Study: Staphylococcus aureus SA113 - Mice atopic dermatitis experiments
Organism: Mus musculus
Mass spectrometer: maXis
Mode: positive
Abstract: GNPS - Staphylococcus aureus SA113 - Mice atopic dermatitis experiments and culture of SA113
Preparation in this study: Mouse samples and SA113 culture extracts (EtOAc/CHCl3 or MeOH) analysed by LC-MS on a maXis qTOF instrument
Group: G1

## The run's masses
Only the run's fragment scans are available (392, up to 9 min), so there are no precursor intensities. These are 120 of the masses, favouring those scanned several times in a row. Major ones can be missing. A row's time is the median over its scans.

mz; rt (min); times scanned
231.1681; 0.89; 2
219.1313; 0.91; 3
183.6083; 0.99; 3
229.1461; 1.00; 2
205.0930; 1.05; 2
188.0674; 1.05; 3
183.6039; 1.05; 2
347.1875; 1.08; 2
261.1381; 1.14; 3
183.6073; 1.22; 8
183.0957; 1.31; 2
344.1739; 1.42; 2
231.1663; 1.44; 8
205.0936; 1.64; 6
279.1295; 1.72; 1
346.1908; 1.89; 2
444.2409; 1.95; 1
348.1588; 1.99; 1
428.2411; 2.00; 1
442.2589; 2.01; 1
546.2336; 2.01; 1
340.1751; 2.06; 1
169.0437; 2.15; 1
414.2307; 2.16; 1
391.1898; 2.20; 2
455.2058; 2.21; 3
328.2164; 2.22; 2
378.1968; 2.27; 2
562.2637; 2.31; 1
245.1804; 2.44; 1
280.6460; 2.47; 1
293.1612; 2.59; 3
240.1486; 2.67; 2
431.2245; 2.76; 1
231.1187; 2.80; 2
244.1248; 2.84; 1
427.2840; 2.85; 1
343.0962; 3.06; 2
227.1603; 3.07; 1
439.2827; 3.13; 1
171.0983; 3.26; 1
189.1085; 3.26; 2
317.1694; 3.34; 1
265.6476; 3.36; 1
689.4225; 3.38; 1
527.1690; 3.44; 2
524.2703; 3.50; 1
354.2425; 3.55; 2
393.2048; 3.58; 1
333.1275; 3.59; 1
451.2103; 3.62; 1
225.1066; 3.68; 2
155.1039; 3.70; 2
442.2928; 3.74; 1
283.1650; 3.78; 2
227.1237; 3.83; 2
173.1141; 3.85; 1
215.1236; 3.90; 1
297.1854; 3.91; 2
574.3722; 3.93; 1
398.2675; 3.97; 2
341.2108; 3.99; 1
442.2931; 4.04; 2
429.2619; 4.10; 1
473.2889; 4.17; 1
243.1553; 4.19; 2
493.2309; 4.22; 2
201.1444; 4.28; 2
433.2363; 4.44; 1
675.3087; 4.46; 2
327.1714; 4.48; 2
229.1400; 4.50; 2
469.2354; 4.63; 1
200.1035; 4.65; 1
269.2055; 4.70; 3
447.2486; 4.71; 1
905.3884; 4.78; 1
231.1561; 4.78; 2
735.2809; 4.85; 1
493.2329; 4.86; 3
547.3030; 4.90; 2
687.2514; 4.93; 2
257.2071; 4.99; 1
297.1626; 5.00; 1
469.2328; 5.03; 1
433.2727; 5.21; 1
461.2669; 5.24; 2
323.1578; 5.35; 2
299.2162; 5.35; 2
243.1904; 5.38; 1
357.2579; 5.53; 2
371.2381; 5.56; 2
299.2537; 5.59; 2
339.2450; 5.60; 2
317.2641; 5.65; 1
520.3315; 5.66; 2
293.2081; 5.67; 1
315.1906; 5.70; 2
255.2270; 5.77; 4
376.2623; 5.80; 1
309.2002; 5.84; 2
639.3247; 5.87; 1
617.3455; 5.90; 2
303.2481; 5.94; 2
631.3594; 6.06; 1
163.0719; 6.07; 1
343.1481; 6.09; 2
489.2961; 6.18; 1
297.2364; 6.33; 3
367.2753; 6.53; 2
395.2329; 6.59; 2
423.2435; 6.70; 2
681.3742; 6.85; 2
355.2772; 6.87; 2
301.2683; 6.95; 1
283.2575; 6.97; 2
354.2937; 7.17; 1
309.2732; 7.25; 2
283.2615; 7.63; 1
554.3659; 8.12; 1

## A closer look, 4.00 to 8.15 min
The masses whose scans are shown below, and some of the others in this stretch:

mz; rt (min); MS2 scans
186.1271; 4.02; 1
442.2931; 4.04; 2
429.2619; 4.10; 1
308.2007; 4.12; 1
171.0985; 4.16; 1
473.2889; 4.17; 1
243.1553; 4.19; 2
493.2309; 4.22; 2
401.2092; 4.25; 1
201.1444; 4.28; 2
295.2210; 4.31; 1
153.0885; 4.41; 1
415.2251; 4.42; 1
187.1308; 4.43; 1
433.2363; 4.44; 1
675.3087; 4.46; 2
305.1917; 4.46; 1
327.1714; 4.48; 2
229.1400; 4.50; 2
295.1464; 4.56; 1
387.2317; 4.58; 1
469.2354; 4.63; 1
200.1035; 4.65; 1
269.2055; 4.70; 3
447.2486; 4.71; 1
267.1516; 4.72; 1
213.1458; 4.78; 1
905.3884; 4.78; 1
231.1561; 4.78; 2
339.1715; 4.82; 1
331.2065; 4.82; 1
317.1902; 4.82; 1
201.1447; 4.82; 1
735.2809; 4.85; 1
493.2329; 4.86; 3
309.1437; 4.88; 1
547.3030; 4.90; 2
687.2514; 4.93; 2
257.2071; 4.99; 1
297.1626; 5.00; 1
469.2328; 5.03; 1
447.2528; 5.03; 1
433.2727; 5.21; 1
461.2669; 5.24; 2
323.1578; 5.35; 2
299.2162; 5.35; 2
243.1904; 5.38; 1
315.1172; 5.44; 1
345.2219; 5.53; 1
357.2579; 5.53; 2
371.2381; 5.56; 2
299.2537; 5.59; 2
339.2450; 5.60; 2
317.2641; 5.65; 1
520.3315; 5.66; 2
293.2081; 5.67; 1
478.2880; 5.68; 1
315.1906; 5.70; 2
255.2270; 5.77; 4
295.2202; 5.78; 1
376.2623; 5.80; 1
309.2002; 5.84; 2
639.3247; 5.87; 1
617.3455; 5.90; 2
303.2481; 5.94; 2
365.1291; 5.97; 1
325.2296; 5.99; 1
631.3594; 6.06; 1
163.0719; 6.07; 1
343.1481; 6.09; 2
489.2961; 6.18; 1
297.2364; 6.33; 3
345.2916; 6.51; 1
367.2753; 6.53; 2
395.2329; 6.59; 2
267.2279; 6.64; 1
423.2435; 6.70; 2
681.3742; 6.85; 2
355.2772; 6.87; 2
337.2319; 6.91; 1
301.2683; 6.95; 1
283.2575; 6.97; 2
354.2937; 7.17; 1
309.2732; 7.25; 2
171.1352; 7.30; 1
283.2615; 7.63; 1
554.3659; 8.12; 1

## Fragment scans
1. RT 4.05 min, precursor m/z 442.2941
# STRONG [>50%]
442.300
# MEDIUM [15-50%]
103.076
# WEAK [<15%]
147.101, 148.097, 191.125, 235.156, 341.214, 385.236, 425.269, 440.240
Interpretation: Mass differences fit NH3 to 425.269. Fragments with one fitting formula: 148.097 C6H14NO3+. No confident formula. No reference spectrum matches.

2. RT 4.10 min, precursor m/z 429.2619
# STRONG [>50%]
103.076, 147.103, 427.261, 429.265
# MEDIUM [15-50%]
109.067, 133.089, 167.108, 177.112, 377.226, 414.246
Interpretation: No confident formula. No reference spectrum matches.

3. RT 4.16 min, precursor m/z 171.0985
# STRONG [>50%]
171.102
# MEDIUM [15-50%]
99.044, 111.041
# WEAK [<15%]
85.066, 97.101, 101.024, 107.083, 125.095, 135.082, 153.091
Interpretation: Ion C9H15O3+, likely [M+H]+ of C9H14O3; structure open. Estimated probability 0.92.

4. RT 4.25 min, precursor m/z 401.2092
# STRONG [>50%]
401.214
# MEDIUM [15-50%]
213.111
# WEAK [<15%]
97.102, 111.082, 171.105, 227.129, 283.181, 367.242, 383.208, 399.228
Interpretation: Fragments with one fitting formula: 111.082 C7H11O+, 97.102 C7H13+. No confident formula. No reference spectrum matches.

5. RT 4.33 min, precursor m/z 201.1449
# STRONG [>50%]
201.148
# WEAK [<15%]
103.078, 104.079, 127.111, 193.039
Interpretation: Tentative composition C11H21O3+. Another ion of the same compound would help confirm this. Estimated probability 0.85.

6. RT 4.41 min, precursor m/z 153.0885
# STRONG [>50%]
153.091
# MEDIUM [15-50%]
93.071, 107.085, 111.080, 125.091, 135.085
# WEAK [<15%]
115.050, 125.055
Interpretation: Fragment formulas: 111.080 C7H11O+, 107.085 C8H11+, 93.071 C7H9+. Ion formula C9H13O2+; adduct and structure open. Possibly formed in the source. Estimated probability 0.90.

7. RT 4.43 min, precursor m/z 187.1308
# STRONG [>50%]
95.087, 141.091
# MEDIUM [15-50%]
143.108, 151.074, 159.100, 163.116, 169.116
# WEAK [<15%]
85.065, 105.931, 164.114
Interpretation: Mass differences fit C2H6O to 141.091. Ion C10H19O3+, likely [M+H]+ of C10H18O3; structure open. Estimated probability 0.71.
Structure candidates for C10H18O3 [M+H]+, most likely first:
- ethyl 2-acetylhexanoate, CCCCC(C(C)=O)C(=O)OCC (12%)
- none of these (88%)

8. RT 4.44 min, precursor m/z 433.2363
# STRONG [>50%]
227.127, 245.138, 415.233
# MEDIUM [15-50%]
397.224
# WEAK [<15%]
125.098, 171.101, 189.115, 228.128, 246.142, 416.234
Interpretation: Tentative composition C21H37O9+.

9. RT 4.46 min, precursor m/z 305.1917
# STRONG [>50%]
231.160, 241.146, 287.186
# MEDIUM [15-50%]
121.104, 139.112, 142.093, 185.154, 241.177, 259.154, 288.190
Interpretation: Mass differences fit H2O to 287.186, C2H6O to 259.154, CH2O2 + H2O to 241.177. No confident formula. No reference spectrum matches.

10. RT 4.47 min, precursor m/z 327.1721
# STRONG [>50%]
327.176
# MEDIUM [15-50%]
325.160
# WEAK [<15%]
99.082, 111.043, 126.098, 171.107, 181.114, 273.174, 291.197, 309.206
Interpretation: Mass differences fit HCl to 291.197. No confident formula. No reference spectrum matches.

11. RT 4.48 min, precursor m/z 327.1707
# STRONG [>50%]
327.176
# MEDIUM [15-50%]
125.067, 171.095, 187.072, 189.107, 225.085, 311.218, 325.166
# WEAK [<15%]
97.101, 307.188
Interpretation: Fragments with one fitting formula: 97.101 C7H13+. No confident formula. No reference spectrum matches.

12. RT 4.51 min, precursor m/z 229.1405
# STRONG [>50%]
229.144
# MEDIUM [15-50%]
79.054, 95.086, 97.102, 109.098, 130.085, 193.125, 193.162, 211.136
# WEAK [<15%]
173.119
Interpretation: Mass differences fit C5H8O4 to 97.102. No confident formula. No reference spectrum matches.

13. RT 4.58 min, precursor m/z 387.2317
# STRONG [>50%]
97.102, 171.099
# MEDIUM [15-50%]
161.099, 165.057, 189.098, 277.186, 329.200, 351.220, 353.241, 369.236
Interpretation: Fragments with one fitting formula: 97.102 C7H13+. No confident formula. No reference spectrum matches.

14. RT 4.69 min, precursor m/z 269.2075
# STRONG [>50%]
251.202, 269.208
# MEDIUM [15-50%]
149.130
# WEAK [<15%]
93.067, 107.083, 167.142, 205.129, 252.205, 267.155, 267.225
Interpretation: No confident formula. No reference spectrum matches.

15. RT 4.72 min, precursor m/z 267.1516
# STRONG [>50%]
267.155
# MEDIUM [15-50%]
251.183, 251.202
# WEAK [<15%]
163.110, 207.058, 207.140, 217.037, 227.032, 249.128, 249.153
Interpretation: No confident formula. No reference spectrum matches.

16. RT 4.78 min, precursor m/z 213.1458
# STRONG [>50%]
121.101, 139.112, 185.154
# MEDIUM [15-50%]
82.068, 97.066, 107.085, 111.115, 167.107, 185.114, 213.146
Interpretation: Mass differences fit CO to 185.154, C2H6O to 167.107. Assigned product ions: 185.154 C11H21O2+, 167.107 C10H15O2+, 139.112 C9H15O+, 121.101 C9H13+. Tentative composition C12H21O3+. Estimated probability 0.86.

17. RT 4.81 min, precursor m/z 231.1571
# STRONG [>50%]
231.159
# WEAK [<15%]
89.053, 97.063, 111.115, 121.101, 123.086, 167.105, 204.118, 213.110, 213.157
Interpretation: Tentative composition C12H23O4+.

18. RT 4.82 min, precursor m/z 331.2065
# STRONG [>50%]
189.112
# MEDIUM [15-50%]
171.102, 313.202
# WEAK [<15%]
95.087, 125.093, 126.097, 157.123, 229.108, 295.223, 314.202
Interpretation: Fragments with one fitting formula: 95.087 C7H11+. Tentative formulas, best first: C17H31O6+ 0.14. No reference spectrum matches.

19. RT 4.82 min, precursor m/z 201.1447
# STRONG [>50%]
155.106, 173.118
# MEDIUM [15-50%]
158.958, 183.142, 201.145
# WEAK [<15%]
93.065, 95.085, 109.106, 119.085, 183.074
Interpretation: Mass differences fit C2H6O to 155.106. No confident formula. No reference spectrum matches.

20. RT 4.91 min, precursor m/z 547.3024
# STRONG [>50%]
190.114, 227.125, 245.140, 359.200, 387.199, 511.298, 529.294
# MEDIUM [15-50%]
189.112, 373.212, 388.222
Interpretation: Mass differences fit H2O to 529.294. Tentative formulas, best first: C26H47N2O8S+ 0.12. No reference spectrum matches.

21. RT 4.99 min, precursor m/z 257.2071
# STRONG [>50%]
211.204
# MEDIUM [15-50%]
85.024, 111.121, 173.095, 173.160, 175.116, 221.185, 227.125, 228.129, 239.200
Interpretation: Mass differences fit H2O to 239.200, CH2O2 to 211.204. No confident formula. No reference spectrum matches.

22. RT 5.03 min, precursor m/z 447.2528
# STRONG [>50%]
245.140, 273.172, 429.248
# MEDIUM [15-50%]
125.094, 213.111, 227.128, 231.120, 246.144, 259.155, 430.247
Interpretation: Mass differences fit H2O to 429.248. No confident formula. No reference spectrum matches.

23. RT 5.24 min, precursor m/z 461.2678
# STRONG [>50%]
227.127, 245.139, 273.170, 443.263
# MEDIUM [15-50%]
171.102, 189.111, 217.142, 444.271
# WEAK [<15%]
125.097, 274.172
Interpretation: Mass differences fit H2O to 443.263. Ion C23H41O9+, likely [M+H]+ of C23H40O9; structure open. Estimated probability 0.73.

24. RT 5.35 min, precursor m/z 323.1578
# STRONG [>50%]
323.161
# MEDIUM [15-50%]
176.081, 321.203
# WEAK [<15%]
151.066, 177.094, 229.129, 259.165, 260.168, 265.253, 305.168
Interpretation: Tentative composition C16H23N2O5+. This spectrum alone may not be enough to confirm it.

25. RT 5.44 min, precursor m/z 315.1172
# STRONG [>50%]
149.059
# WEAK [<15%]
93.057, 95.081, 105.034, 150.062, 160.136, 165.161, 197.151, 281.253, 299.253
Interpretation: Tentative formulas, best first: C13H19N2O7+ 0.11. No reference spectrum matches.

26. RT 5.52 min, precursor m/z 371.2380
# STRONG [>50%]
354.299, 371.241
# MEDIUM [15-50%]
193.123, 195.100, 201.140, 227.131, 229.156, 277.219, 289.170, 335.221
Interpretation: Mass differences fit 2 H2O to 335.221. No confident formula. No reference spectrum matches.

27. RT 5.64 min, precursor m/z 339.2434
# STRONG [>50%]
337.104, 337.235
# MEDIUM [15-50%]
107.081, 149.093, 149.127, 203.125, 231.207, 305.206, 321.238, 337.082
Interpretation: Mass differences fit H2O to 321.238. Fragments with one fitting formula: 149.127 C6H17N2O2+. No confident formula. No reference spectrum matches.

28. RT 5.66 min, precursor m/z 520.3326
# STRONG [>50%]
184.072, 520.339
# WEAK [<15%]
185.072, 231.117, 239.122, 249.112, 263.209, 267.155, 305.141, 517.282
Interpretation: A weak lead: LPC 18:2, C26H50NO7P, [M+H]+. A better scan would help confirm this. Estimated probability 0.56.

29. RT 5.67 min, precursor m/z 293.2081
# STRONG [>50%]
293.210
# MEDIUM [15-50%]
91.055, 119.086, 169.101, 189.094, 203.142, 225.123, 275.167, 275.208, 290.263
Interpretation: Fragments with one fitting formula: 119.086 C9H11+, 91.055 C7H7+. Often a marker: 91.055 (benzyl or tropylium); isomers are possible. No confident formula. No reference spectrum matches.

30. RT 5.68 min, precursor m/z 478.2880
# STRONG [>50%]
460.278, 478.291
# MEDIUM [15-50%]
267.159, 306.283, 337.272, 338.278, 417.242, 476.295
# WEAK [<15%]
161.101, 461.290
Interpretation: Fragments are those of a lysophosphatidylethanolamine. Mass fits LPE 18:2, C23H44NO7P, as [M+H]+.

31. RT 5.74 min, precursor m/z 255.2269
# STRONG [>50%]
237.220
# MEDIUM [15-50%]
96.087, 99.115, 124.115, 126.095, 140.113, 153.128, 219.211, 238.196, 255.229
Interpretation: Mass differences fit H2O to 237.220. No confident formula. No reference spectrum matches.

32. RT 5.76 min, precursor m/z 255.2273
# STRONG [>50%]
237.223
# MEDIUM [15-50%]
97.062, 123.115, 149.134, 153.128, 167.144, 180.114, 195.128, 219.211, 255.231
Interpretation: No confident formula. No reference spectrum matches.

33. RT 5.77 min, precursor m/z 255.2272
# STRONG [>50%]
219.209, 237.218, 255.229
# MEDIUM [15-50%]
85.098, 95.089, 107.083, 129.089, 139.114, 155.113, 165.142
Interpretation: Mass differences fit H2O to 237.218, 2 H2O to 219.209. No confident formula. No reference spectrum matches.

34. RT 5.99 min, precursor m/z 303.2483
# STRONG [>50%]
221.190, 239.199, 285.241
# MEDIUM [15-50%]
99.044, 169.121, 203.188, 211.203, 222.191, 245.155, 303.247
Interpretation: Mass differences fit H2O to 285.241. Tentative formulas, best first: C17H35O4+ 0.59. If right, neutral C17H34O4, [M+H]+. Under C17H35O4+: fragments: 285.241 C17H33O3+, 239.199 C15H27O2+, 221.190 C15H25O+, 99.044 C5H7O2+. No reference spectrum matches.

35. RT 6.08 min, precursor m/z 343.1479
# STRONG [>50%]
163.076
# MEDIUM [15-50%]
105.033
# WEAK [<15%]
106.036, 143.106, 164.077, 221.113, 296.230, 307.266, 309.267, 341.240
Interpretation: Peaks explained: 163.076 C10H11O2+, 105.033 C7H5O+. Tentatively Di(propylene glycol) dibenzoate, CC(COCC(C)OC(=O)c1ccccc1)OC(=O)c1ccccc1 (C20H22O5, [M+H]+). Estimated probability 0.61.
Structure candidates for C20H22O5 [M+H]+, most likely first:
- Di(propylene glycol) dibenzoate, CC(COCC(C)OC(=O)c1ccccc1)OC(=O)c1ccccc1 (61%)
- 2-(2-benzoyloxypropoxy)propyl benzoate, CC(COC(=O)c1ccccc1)OCC(C)OC(=O)c1ccccc1 (11%)
- 3-(3-benzoyloxypropoxy)propyl benzoate, O=C(OCCCOCCCOC(=O)c1ccccc1)c1ccccc1 (10%)
- 2-(1-benzoyloxypropan-2-yloxy)propyl benzoate, CC(COC(=O)c1ccccc1)OC(C)COC(=O)c1ccccc1 (9%)
- none of these (9%)

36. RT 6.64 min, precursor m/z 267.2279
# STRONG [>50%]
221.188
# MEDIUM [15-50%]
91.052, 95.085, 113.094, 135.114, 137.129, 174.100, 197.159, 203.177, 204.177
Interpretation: Mass differences fit C2H6O to 221.188. No confident formula. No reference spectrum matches.

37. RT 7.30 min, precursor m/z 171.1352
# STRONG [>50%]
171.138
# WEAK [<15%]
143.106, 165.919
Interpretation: Mass differences fit C2H4 to 143.106. Tentative composition C10H19O2+. Possibly formed in the source. Estimated probability 0.64.

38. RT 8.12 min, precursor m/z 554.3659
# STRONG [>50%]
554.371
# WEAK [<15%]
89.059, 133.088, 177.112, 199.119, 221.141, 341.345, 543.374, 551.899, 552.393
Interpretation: Fragments with one fitting formula: 89.059 C4H9O2+. Often a marker: 89.059 (polyethylene glycol unit); isomers are possible. No confident formula. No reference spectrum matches.

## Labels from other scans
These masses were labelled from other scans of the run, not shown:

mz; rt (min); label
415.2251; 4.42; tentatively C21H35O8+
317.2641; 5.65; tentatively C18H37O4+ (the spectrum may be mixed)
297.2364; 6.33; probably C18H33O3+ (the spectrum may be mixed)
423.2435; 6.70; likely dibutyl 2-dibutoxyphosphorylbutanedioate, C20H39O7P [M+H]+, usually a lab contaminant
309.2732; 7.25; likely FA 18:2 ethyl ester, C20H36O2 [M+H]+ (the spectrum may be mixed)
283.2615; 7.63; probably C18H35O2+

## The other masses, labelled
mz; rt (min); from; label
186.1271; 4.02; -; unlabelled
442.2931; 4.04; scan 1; unlabelled
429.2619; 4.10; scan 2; unlabelled
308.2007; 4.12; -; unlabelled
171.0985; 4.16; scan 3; probably C9H14O3 [M+H]+
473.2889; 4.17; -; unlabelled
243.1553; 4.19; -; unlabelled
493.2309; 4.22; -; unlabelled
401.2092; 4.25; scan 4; unlabelled
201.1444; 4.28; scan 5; tentatively C11H21O3+
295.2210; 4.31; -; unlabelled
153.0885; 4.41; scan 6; C9H13O2+
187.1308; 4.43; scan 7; probably C10H18O3 [M+H]+
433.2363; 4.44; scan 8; tentatively C21H37O9+
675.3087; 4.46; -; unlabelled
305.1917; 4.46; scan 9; unlabelled
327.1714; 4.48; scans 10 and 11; unlabelled
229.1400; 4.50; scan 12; unlabelled
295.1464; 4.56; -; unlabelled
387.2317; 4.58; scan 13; unlabelled
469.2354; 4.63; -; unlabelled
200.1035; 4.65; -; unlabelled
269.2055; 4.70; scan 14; unlabelled
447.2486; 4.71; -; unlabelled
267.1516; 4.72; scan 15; unlabelled
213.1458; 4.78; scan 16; tentatively C12H21O3+
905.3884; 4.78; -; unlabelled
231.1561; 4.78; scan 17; tentatively C12H23O4+
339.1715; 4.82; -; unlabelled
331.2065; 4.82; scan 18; unlabelled
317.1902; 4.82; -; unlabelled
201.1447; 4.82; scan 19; unlabelled
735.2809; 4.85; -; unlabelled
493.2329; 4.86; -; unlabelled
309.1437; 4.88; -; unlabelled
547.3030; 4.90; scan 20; unlabelled
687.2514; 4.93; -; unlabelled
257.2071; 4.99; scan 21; unlabelled
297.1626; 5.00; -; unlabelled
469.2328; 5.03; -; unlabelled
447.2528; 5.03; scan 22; unlabelled
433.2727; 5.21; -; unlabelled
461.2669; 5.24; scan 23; probably C23H40O9 [M+H]+
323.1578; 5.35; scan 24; tentatively C16H23N2O5+
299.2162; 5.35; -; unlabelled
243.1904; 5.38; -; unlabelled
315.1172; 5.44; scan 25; unlabelled
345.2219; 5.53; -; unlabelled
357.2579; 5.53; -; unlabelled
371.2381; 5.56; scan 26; unlabelled
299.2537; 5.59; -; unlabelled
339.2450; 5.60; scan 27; unlabelled
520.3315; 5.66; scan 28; tentatively LPC 18:2, C26H50NO7P [M+H]+
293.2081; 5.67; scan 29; unlabelled
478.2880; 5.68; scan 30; LPE 18:2, C23H44NO7P [M+H]+
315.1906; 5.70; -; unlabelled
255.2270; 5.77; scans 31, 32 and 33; unlabelled
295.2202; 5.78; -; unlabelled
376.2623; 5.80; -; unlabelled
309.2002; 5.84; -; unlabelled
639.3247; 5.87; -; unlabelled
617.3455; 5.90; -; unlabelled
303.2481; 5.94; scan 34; unlabelled
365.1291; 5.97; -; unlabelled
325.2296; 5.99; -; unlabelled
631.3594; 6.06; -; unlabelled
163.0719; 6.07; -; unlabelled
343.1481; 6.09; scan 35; tentatively Di(propylene glycol) dibenzoate, C20H22O5 [M+H]+, usually a lab contaminant
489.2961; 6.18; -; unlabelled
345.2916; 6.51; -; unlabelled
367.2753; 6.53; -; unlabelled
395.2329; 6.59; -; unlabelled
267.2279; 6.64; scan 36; unlabelled
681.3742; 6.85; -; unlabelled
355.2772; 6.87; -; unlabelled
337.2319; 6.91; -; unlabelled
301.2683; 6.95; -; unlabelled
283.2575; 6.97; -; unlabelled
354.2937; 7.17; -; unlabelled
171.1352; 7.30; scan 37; tentatively C10H19O2+
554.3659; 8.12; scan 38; unlabelled